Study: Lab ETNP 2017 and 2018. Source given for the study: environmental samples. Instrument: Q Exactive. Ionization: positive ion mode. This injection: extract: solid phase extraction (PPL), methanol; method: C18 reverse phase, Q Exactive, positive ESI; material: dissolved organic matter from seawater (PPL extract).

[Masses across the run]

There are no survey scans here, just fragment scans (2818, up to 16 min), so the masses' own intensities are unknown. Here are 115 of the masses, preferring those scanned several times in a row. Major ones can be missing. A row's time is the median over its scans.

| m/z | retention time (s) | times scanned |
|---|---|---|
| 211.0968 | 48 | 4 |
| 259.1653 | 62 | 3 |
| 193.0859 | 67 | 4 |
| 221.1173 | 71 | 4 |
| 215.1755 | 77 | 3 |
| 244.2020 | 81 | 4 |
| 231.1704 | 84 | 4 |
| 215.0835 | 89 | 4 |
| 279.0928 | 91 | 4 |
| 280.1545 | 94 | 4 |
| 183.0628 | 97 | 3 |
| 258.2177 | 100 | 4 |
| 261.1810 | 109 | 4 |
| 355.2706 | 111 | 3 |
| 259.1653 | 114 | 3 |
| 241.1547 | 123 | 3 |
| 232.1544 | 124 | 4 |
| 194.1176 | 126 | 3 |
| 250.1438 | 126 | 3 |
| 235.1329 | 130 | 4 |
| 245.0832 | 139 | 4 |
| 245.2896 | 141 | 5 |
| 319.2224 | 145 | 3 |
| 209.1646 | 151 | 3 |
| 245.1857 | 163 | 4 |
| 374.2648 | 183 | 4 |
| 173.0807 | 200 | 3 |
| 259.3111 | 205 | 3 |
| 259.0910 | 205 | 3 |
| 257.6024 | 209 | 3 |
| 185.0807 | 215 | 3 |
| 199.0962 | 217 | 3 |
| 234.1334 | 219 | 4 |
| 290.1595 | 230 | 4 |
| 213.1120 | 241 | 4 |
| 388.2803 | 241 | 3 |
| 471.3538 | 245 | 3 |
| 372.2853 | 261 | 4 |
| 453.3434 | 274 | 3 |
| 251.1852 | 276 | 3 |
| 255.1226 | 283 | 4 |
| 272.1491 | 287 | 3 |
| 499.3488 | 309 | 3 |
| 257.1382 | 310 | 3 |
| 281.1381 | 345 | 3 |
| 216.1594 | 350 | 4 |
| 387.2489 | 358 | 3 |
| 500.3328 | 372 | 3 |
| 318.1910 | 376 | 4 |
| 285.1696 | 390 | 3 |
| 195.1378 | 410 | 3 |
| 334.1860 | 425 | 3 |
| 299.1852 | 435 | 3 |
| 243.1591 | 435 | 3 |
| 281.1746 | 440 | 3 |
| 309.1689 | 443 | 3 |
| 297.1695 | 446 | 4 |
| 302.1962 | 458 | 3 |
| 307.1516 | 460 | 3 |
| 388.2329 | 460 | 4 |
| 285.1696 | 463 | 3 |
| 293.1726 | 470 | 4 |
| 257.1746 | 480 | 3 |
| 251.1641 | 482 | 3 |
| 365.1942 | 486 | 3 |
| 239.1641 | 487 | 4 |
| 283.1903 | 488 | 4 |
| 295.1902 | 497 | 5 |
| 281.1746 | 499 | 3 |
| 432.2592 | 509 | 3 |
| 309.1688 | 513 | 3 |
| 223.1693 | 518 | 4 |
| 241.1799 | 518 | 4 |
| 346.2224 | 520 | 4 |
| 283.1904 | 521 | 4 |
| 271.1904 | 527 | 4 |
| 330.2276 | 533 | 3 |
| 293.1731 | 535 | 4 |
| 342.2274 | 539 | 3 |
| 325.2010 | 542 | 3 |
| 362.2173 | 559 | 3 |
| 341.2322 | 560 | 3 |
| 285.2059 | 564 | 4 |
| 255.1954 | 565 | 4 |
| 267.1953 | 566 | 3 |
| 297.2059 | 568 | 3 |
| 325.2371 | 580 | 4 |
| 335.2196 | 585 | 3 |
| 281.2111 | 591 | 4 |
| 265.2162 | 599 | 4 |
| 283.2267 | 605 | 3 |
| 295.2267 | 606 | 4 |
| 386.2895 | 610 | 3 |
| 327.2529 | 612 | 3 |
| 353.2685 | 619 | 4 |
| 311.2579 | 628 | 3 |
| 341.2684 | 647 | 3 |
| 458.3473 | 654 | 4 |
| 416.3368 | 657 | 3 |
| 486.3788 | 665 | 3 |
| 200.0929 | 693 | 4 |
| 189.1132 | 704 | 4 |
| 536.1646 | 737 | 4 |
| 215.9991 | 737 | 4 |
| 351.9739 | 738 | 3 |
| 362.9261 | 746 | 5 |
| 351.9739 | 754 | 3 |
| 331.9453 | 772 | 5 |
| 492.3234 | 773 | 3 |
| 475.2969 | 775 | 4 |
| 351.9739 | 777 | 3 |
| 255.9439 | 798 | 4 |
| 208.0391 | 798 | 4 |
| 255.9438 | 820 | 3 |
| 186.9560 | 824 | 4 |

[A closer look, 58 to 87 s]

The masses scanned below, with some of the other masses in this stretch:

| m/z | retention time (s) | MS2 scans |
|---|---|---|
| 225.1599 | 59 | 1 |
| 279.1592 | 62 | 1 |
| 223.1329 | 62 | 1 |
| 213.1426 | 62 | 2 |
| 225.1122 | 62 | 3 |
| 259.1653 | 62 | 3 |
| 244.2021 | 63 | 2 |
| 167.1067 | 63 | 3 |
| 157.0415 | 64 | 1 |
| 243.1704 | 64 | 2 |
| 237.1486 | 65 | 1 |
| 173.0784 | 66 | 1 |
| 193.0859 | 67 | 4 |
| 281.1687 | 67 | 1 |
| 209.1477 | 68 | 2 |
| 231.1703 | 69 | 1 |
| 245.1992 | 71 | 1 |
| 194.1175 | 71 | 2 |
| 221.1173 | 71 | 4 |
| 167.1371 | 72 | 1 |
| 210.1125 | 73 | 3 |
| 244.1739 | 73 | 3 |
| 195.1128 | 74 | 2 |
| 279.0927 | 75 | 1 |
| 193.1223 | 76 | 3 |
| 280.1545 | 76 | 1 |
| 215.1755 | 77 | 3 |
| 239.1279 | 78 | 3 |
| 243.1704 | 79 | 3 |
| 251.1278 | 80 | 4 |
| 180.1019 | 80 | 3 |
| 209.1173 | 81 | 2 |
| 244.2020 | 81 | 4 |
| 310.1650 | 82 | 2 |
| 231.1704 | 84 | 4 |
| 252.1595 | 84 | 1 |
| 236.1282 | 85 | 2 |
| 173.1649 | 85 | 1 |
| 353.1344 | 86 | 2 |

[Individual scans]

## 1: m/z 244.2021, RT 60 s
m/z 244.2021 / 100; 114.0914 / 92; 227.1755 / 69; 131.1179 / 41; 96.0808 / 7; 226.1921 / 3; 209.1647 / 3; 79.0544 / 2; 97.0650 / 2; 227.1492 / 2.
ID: The ion is C12H26N3O2+. (p = 1.00).
Peak assignments:
  96.0808 = C6H10N+
  114.0914 = C6H12NO+
  131.1179 = C6H15N2O+
  227.1755 = C12H23N2O2+ loss of NH3
  244.2021 = C12H26N3O2+ precursor

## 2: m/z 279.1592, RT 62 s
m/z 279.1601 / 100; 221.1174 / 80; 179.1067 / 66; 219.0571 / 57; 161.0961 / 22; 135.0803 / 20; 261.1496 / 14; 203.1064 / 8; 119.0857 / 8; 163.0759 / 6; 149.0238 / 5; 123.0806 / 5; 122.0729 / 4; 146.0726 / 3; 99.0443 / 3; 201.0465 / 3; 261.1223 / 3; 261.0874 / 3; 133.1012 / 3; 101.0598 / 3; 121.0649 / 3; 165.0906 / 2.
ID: The ion is C16H23O4+. (p = 0.97).
Peak assignments:
  119.0857 = C9H11+
  135.0803 = C9H11O+
  149.0238 = C8H5O3+
  161.0961 = C11H13O+
  163.0759 = C10H11O2+
  179.1067 = C11H15O2+
  203.1064 = C13H15O2+ loss of C3H8O2
  221.1174 = C13H17O3+ loss of C3H6O
  279.1601 = C16H23O4+ precursor

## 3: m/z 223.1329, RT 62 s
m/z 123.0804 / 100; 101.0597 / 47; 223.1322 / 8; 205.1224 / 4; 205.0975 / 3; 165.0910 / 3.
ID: The ion is C13H19O3+. (p = 1.00).
Peak assignments:
  101.0597 = C5H9O2+
  205.1224 = C13H17O2+ loss of H2O
  223.1322 = C13H19O3+ precursor

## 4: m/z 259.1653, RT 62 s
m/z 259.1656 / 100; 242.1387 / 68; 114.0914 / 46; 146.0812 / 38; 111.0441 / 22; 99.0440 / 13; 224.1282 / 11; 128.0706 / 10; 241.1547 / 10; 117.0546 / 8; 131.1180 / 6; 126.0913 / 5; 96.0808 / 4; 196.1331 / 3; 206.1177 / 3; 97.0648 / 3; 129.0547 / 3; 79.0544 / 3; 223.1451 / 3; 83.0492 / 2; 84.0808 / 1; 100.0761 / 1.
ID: C12H23N2O4+; most likely C12H22N2O4 as [M+H]+. No structure assigned. (p = 0.97).
Peak assignments:
  79.0544 = C6H7+
  96.0808 = C6H10N+
  97.0648 = C6H9O+
  99.0440 = C5H7O2+
  111.0441 = C6H7O2+
  114.0914 = C6H12NO+
  117.0546 = C5H9O3+
  126.0913 = C7H12NO+
  128.0706 = C6H10NO2+
  129.0547 = C6H9O3+
  131.1180 = C6H15N2O+
  146.0812 = C6H12NO3+
  196.1331 = C11H18NO2+ loss of CH5NO2
  206.1177 = C12H16NO2+ loss of 2 H2O + NH3
  224.1282 = C12H18NO3+ loss of H2O + NH3
  241.1547 = C12H21N2O3+ loss of H2O
  242.1387 = C12H20NO4+ loss of NH3
  259.1656 = C12H23N2O4+ precursor

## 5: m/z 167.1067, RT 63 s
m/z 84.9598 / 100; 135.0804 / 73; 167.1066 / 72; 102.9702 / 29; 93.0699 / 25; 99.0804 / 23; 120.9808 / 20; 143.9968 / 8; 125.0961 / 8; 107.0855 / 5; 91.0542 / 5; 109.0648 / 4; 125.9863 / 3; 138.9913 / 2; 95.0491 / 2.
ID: The ion is C10H15O2+.

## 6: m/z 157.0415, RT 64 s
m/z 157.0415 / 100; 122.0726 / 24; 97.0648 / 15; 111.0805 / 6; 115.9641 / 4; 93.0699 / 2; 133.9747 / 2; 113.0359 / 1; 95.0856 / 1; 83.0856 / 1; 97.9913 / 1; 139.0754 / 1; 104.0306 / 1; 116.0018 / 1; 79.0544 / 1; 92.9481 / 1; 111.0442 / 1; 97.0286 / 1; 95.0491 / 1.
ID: Tentative composition C8H10ClO+. (p = 0.68).
Possible structures for C8H9ClO [M+H]+ (probability):
  1-chloro-2,6-dimethyl-7-oxabicyclo[4.1.0]hepta-2,4-diene, CC1=CC=CC2(C)OC12Cl, p=0.30
  7-chlorospiro[2.4]hept-6-ene-6-carbaldehyde, O=CC1=C(Cl)C2(CC1)CC2, p=0.04
  6-chlorotricyclo[3.2.1.03,6]octan-7-one, O=C1C2CC3CC(C2)C13Cl, p=0.04
  not listed, p=0.62
Peak assignments:
  93.0699 = C7H9+ loss of CHClO
  97.0648 = C6H9O+ loss of C2HCl
  122.0726 = C8H10O+•
  157.0415 = C8H10ClO+ precursor

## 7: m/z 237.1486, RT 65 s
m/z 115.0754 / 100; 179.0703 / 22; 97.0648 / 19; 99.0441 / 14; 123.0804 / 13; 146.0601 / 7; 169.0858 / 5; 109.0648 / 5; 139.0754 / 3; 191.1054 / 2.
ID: C14H21O3+; most likely C14H20O3 as [M+H]+. No structure assigned. (p = 0.82).
Peak assignments:
  97.0648 = C6H9O+
  99.0441 = C5H7O2+
  109.0648 = C7H9O+
  115.0754 = C6H11O2+
  169.0858 = C9H13O3+ loss of C5H8
  179.0703 = C10H11O3+ loss of C4H10

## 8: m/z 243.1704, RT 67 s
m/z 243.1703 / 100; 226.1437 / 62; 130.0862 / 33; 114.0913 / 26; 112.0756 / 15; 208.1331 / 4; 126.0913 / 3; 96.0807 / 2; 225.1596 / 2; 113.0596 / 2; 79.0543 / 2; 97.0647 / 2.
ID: C12H23N2O3+; most likely C12H22N2O3 as [M+H]+. No structure assigned. (p = 0.97).
Peak assignments:
  112.0756 = C6H10NO+
  114.0913 = C6H12NO+
  126.0913 = C7H12NO+
  130.0862 = C6H12NO2+
  208.1331 = C12H18NO2+ loss of H2O + NH3
  226.1437 = C12H20NO3+ loss of NH3
  243.1703 = C12H23N2O3+ precursor

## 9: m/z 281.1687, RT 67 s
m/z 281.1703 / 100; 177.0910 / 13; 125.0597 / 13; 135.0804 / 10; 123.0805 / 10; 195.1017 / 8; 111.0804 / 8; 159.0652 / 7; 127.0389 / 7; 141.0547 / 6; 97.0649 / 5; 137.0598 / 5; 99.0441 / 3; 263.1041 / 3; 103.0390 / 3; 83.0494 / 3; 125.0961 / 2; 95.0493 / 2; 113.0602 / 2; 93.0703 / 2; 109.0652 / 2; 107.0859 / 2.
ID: Low-mass fragments fit 135.0804 C9H11O+, 125.0961 C8H13O+, 111.0804 C7H11O+, 109.0652 C7H9O+, 107.0859 C8H11+, 97.0649 C6H9O+, 95.0493 C6H7O+, 93.0703 C7H9+, 83.0494 C5H7O+. No confident formula. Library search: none.

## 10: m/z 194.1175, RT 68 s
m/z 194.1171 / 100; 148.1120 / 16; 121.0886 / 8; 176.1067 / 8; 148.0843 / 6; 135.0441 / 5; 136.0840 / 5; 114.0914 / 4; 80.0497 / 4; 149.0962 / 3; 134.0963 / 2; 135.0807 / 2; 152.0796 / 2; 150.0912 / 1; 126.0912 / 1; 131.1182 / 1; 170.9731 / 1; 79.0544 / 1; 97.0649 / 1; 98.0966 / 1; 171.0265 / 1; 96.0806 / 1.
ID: The ion is C11H16NO2+. (p = 0.98).
Peak assignments:
  79.0544 = C6H7+
  80.0497 = C5H6N+
  96.0806 = C6H10N+ loss of C5H6O2
  97.0649 = C6H9O+ loss of C5H7NO
  98.0966 = C6H12N+ loss of C5H4O2
  114.0914 = C6H12NO+ loss of C5H4O
  126.0912 = C7H12NO+ loss of C4H4O
  134.0963 = C9H12N+ loss of C2H4O2
  135.0441 = C8H7O2+ loss of C3H9N
  135.0807 = C9H11O+ loss of C2H5NO
  148.1120 = C10H14N+ loss of CH2O2
  149.0962 = C10H13O+ loss of CH3NO
  176.1067 = C11H14NO+ loss of H2O
  194.1171 = C11H16NO2+ precursor

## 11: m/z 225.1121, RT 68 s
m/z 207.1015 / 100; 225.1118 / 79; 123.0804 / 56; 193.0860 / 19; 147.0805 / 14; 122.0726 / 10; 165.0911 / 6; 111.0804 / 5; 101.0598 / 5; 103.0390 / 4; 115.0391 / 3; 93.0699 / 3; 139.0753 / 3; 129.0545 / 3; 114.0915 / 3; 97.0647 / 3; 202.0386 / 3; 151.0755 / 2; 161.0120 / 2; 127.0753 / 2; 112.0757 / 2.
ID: C12H17O4+; most likely C12H16O4 as [M+H]+. No structure assigned. (p = 0.85).
Peak assignments:
  101.0598 = C5H9O2+
  111.0804 = C7H11O+
  147.0805 = C10H11O+ loss of C2H6O3
  165.0911 = C10H13O2+ loss of C2H4O2
  193.0860 = C11H13O3+ loss of CH4O
  207.1015 = C12H15O3+ loss of H2O
  225.1118 = C12H17O4+ precursor

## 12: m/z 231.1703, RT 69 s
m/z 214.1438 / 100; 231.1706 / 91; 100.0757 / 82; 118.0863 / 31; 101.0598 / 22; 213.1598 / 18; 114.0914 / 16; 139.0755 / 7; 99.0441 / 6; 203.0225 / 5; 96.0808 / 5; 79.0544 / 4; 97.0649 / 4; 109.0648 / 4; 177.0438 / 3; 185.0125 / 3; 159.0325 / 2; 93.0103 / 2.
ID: [M+H]+ of C11H22N2O3; a weak lead is 5-(6-aminohexanoylamino)pentanoic acid, NCCCCCC(=O)NCCCCC(=O)O or something close to it. (p = 0.51). Likely class: Fatty Acyls.
Possible structures for C11H22N2O3 [M+H]+ (probability):
  5-(6-aminohexanoylamino)pentanoic acid, NCCCCCC(=O)NCCCCC(=O)O, p=0.38
  not listed, p=0.62
Peak assignments:
  79.0544 = C6H7+
  96.0808 = C6H10N+
  97.0649 = C6H9O+
  99.0441 = C5H7O2+
  100.0757 = C5H10NO+
  101.0598 = C5H9O2+
  114.0914 = C6H12NO+
  118.0863 = C5H12NO2+
  139.0755 = C8H11O2+
  213.1598 = C11H21N2O2+ loss of H2O
  214.1438 = C11H20NO3+ loss of NH3
  231.1706 = C11H23N2O3+ precursor

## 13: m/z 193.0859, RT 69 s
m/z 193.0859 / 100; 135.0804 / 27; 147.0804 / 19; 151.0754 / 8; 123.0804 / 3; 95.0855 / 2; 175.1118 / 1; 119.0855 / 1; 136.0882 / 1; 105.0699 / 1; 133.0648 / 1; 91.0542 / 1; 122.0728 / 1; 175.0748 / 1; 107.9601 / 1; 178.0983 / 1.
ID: The ion is C11H13O3+. (p = 1.00).
Peak assignments:
  95.0855 = C7H11+ loss of C4H2O3
  105.0699 = C8H9+ loss of C3H4O3
  119.0855 = C9H11+ loss of C2H2O3
  135.0804 = C9H11O+ loss of C2H2O2
  147.0804 = C10H11O+ loss of CH2O2
  151.0754 = C9H11O2+ loss of C2H2O
  193.0859 = C11H13O3+ precursor

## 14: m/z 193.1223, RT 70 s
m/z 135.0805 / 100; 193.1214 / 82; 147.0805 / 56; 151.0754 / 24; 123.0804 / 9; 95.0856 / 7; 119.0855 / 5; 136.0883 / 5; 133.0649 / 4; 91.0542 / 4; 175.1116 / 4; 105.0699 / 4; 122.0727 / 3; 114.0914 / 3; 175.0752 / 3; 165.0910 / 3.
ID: The ion is C12H17O2+. (p = 0.99).
Peak assignments:
  91.0542 = C7H7+
  95.0856 = C7H11+ loss of C5H6O2
  119.0855 = C9H11+ loss of C3H6O2
  133.0649 = C9H9O+ loss of C3H8O
  135.0805 = C9H11O+ loss of C3H6O
  147.0805 = C10H11O+ loss of C2H6O
  151.0754 = C9H11O2+ loss of C3H6
  193.1214 = C12H17O2+ precursor

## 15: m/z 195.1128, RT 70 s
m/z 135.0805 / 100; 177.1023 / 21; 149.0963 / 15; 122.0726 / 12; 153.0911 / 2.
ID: The ion is C10H15N2O2+. (p = 1.00).
Peak assignments:
  122.0726 = C8H10O+•
  135.0805 = C9H11O+ loss of CH4N2O
  177.1023 = C10H13N2O+ loss of H2O

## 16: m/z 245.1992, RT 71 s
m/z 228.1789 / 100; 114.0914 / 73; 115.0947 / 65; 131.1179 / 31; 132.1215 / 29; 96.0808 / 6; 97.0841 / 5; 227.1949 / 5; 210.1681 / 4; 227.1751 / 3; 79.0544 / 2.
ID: Low-mass fragments fit 114.0914 C6H12NO+, 96.0808 C6H10N+. No confident formula. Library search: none.

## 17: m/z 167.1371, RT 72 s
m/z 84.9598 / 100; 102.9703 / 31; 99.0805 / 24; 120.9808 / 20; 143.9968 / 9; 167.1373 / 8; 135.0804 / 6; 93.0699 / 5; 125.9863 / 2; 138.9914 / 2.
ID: No confident formula. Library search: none.

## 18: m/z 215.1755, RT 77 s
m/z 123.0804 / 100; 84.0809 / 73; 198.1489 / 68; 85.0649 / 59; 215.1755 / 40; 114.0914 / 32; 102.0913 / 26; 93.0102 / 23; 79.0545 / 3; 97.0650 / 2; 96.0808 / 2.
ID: C11H23N2O2+; most likely C11H22N2O2 as [M+H]+. No structure assigned. (p = 0.93).
Possible structures for C11H22N2O2 [M+H]+ (probability):
  6-amino-N-(4-oxopentyl)hexanamide, CC(=O)CCCNC(=O)CCCCCN, p=0.43
  not listed, p=0.57
Peak assignments:
  84.0809 = C5H10N+
  85.0649 = C5H9O+
  102.0913 = C5H12NO+
  114.0914 = C6H12NO+
  198.1489 = C11H20NO2+ loss of NH3
  215.1755 = C11H23N2O2+ precursor

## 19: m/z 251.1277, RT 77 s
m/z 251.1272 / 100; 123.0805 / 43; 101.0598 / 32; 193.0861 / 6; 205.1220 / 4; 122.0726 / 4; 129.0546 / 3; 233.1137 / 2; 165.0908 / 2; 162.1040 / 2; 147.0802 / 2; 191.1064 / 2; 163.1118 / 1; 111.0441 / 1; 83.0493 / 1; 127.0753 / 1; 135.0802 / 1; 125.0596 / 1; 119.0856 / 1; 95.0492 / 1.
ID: C14H19O4+; most likely C14H18O4 as [M+H]+. No structure assigned. (p = 0.80).
Peak assignments:
  101.0598 = C5H9O2+
  129.0546 = C6H9O3+
  147.0802 = C10H11O+
  165.0908 = C10H13O2+ loss of C4H6O2
  193.0861 = C11H13O3+ loss of C3H6O
  205.1220 = C13H17O2+ loss of CH2O2
  251.1272 = C14H19O4+ precursor

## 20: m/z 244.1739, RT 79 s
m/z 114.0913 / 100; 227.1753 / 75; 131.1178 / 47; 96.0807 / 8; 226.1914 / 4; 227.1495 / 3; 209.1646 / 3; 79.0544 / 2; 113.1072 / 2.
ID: Low-mass fragments fit 131.1178 C6H15N2O+, 114.0913 C6H12NO+, 96.0807 C6H10N+. No confident formula. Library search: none.

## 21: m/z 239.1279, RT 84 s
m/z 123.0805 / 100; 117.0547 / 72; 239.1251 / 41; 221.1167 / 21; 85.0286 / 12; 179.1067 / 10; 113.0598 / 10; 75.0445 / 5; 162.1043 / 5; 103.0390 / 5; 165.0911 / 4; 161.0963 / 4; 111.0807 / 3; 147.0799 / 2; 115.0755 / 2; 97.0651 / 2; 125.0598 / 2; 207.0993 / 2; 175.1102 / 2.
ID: C13H19O4+; most likely C13H18O4 as [M+H]+. No structure assigned. (p = 0.82).
Peak assignments:
  75.0445 = C3H7O2+
  85.0286 = C4H5O2+
  103.0390 = C4H7O3+
  113.0598 = C6H9O2+
  117.0547 = C5H9O3+
  179.1067 = C11H15O2+ loss of C2H4O2
  221.1167 = C13H17O3+ loss of H2O
  239.1251 = C13H19O4+ precursor

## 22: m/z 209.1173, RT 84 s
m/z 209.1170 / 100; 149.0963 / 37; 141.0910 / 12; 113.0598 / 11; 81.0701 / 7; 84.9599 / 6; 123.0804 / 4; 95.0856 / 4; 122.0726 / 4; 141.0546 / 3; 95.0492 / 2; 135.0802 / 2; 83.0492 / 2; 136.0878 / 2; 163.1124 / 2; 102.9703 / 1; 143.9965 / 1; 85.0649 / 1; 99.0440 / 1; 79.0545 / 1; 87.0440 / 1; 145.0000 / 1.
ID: The ion is C12H17O3+. (p = 1.00).
Peak assignments:
  81.0701 = C6H9+
  83.0492 = C5H7O+
  95.0492 = C6H7O+
  95.0856 = C7H11+
  113.0598 = C6H9O2+ loss of C6H8O
  122.0726 = C8H10O+•
  135.0802 = C9H11O+ loss of C3H6O2
  141.0546 = C7H9O3+ loss of C5H8
  141.0910 = C8H13O2+ loss of C4H4O
  149.0963 = C10H13O+ loss of C2H4O2
  163.1124 = C11H15O+ loss of CH2O2
  209.1170 = C12H17O3+ precursor

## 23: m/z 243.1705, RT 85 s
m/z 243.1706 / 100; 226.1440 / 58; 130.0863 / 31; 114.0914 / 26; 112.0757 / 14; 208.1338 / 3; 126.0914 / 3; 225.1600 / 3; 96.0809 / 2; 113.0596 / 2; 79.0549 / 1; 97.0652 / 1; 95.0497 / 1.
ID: C12H23N2O3+; most likely C12H22N2O3 as [M+H]+. No structure assigned. (p = 0.97).
Peak assignments:
  96.0809 = C6H10N+
  112.0757 = C6H10NO+
  113.0596 = C6H9O2+
  114.0914 = C6H12NO+
  126.0914 = C7H12NO+
  130.0863 = C6H12NO2+
  208.1338 = C12H18NO2+ loss of H2O + NH3
  225.1600 = C12H21N2O2+ loss of H2O
  226.1440 = C12H20NO3+ loss of NH3
  243.1706 = C12H23N2O3+ precursor

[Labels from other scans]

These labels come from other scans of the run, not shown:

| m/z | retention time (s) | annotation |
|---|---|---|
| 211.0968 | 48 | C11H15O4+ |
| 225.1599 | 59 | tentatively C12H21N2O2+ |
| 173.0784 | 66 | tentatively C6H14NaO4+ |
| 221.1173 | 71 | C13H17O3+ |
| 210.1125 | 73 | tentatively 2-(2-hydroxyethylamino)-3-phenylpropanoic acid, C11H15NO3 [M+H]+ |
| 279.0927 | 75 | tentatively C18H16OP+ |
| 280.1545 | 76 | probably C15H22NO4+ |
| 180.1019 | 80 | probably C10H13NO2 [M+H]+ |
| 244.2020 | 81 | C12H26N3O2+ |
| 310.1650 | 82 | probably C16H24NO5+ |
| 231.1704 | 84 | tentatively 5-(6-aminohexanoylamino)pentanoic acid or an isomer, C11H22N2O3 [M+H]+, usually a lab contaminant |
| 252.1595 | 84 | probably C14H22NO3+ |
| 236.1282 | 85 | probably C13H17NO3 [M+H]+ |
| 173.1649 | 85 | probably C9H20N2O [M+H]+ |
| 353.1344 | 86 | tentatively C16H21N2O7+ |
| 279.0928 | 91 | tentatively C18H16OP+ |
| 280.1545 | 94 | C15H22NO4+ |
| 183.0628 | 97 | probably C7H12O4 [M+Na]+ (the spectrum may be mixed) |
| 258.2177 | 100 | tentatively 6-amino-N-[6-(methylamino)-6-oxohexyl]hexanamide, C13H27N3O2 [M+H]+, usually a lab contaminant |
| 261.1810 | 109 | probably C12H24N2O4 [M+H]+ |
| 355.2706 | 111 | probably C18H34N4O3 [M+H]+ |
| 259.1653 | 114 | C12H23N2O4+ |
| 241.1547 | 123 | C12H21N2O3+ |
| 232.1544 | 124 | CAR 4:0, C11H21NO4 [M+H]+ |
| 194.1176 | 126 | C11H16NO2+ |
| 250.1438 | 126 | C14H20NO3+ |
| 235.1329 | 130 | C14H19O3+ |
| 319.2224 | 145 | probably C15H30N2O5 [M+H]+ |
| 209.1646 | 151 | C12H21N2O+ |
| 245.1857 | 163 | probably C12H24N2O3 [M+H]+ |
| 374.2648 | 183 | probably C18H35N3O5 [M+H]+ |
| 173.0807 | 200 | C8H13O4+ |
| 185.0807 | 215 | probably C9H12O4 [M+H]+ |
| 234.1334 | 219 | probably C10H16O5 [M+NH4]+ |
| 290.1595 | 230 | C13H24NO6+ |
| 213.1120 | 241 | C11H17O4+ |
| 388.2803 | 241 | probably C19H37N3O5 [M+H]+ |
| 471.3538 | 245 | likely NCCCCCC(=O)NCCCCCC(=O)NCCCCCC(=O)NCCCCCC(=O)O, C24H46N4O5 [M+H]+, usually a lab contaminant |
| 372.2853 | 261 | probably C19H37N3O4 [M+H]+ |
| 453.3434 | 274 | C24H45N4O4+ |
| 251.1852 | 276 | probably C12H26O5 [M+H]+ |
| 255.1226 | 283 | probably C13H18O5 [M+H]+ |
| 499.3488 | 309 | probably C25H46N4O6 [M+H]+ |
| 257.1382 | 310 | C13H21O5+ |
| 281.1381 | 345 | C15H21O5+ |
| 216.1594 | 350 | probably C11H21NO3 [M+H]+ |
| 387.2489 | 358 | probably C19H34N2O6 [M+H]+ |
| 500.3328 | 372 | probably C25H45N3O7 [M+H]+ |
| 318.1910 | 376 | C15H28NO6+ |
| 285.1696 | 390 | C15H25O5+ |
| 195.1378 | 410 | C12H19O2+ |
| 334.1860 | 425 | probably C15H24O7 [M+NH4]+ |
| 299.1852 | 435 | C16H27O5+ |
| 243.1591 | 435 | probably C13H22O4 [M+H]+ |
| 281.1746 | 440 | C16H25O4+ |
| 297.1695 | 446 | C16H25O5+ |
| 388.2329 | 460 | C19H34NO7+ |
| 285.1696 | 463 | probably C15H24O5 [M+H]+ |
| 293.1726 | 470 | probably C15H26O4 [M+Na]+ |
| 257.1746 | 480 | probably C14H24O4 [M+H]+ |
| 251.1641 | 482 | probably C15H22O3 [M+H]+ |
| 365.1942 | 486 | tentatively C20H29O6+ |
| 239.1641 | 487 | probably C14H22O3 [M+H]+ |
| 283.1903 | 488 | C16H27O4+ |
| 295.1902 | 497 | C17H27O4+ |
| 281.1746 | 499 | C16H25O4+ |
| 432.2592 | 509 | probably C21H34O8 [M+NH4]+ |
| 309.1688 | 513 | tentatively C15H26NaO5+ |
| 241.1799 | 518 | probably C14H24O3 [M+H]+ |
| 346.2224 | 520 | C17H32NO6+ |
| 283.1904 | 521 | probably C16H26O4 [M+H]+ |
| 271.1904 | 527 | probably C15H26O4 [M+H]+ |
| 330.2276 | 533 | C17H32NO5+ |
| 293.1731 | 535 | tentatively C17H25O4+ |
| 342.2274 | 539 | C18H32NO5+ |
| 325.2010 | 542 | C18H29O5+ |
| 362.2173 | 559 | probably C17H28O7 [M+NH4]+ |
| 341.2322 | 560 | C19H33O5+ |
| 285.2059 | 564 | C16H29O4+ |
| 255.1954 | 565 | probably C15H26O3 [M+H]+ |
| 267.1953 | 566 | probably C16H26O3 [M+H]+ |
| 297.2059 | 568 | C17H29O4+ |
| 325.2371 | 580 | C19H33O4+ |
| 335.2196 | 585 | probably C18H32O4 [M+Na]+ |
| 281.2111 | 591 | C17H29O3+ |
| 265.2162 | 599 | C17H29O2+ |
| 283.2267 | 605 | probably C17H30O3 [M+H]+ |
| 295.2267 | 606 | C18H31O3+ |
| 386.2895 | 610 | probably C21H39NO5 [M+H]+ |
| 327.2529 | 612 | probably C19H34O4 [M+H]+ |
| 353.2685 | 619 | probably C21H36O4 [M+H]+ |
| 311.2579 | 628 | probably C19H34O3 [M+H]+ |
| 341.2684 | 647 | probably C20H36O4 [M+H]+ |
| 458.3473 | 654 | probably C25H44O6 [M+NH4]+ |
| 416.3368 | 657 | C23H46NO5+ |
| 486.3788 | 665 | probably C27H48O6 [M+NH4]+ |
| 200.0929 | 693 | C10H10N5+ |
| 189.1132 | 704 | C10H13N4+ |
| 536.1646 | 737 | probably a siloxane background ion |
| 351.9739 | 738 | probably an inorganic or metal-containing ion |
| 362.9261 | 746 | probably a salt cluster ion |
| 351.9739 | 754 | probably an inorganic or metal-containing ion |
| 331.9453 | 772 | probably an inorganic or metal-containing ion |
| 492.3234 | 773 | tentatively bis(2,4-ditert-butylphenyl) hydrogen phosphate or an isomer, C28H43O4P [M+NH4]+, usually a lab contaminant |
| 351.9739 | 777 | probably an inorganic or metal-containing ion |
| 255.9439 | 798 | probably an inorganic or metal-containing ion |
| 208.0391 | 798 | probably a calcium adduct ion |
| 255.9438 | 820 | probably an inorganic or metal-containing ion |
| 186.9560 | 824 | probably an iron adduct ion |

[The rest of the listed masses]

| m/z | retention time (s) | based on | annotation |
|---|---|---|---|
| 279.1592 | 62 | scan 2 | C16H23O4+ |
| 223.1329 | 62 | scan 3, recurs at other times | C13H19O3+ (perhaps background, or a peak's tail) |
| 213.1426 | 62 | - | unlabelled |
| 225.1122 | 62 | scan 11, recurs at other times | probably C12H16O4 [M+H]+ (perhaps background, or a peak's tail) |
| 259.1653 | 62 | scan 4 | probably C12H22N2O4 [M+H]+ |
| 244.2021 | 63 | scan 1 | C12H26N3O2+ |
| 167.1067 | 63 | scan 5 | probably C10H15O2+ |
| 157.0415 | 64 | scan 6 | tentatively C8H10ClO+ |
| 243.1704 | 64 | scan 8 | probably C12H22N2O3 [M+H]+ |
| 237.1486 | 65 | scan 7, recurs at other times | probably C14H20O3 [M+H]+ (perhaps background, or a peak's tail) |
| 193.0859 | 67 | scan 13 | C11H13O3+ |
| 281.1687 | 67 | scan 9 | unlabelled |
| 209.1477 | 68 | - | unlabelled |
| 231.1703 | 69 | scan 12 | tentatively 5-(6-aminohexanoylamino)pentanoic acid or an isomer, C11H22N2O3 [M+H]+, usually a lab contaminant |
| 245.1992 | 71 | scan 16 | unlabelled |
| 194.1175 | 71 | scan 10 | C11H16NO2+ |
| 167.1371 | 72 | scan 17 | unlabelled |
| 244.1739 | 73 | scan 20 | unlabelled |
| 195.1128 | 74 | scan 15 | C10H15N2O2+ |
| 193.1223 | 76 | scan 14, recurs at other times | C12H17O2+ (perhaps background, or a peak's tail) |
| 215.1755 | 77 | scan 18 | probably C11H22N2O2 [M+H]+ |
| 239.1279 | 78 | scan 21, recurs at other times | probably C13H18O4 [M+H]+ (perhaps background, or a peak's tail) |
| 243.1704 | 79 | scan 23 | probably C12H22N2O3 [M+H]+ |
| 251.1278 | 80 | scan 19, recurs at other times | probably C14H18O4 [M+H]+ (perhaps background, or a peak's tail) |
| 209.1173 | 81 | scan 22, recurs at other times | C12H17O3+ (perhaps background, or a peak's tail) |
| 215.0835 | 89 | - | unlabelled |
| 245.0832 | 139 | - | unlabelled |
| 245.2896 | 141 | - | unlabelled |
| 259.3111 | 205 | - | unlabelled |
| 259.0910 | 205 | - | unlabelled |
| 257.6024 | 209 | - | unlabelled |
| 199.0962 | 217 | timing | probably [M+H-H2O]+ of the molecule that gives 234.1334 (C10H16O5) |
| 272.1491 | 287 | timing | probably [M+NH4]+ of the molecule that gives 255.1226 (C13H18O5) |
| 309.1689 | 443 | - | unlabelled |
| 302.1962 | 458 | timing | probably [M+NH4]+ of the molecule that gives 285.1696 (C15H24O5) |
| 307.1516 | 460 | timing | probably [M+Na]+ of the molecule that gives 285.1696 (C15H24O5) |
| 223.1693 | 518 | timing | probably [M+H-H2O]+ of the molecule that gives 241.1799 (C14H24O3) |
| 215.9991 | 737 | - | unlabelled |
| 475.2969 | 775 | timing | probably [M+H]+ of the molecule that gives 492.3234 (C28H43O4P), usually a lab contaminant |

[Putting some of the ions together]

- At 219 s, 2 masses probably come from one molecule, C10H16O5: 234.1334 [M+NH4]+ and 199.0962 [M+H-H2O]+.
- At 283 s, 2 masses probably come from one molecule, C13H18O5: 255.1226 [M+H]+ and 272.1491 [M+NH4]+.
- At 463 s, 3 masses probably come from one molecule, C15H24O5: 285.1696 [M+H]+, 307.1516 [M+Na]+ and 302.1962 [M+NH4]+.
- At 518 s, 2 masses probably come from one molecule, C14H24O3: 241.1799 [M+H]+ and 223.1693 [M+H-H2O]+.
- At 773 s, 2 masses probably come from one molecule, tentatively bis(2,4-ditert-butylphenyl) hydrogen phosphate or an isomer (C28H43O4P), usually a lab contaminant: 492.3234 [M+NH4]+ and 475.2969 [M+H]+.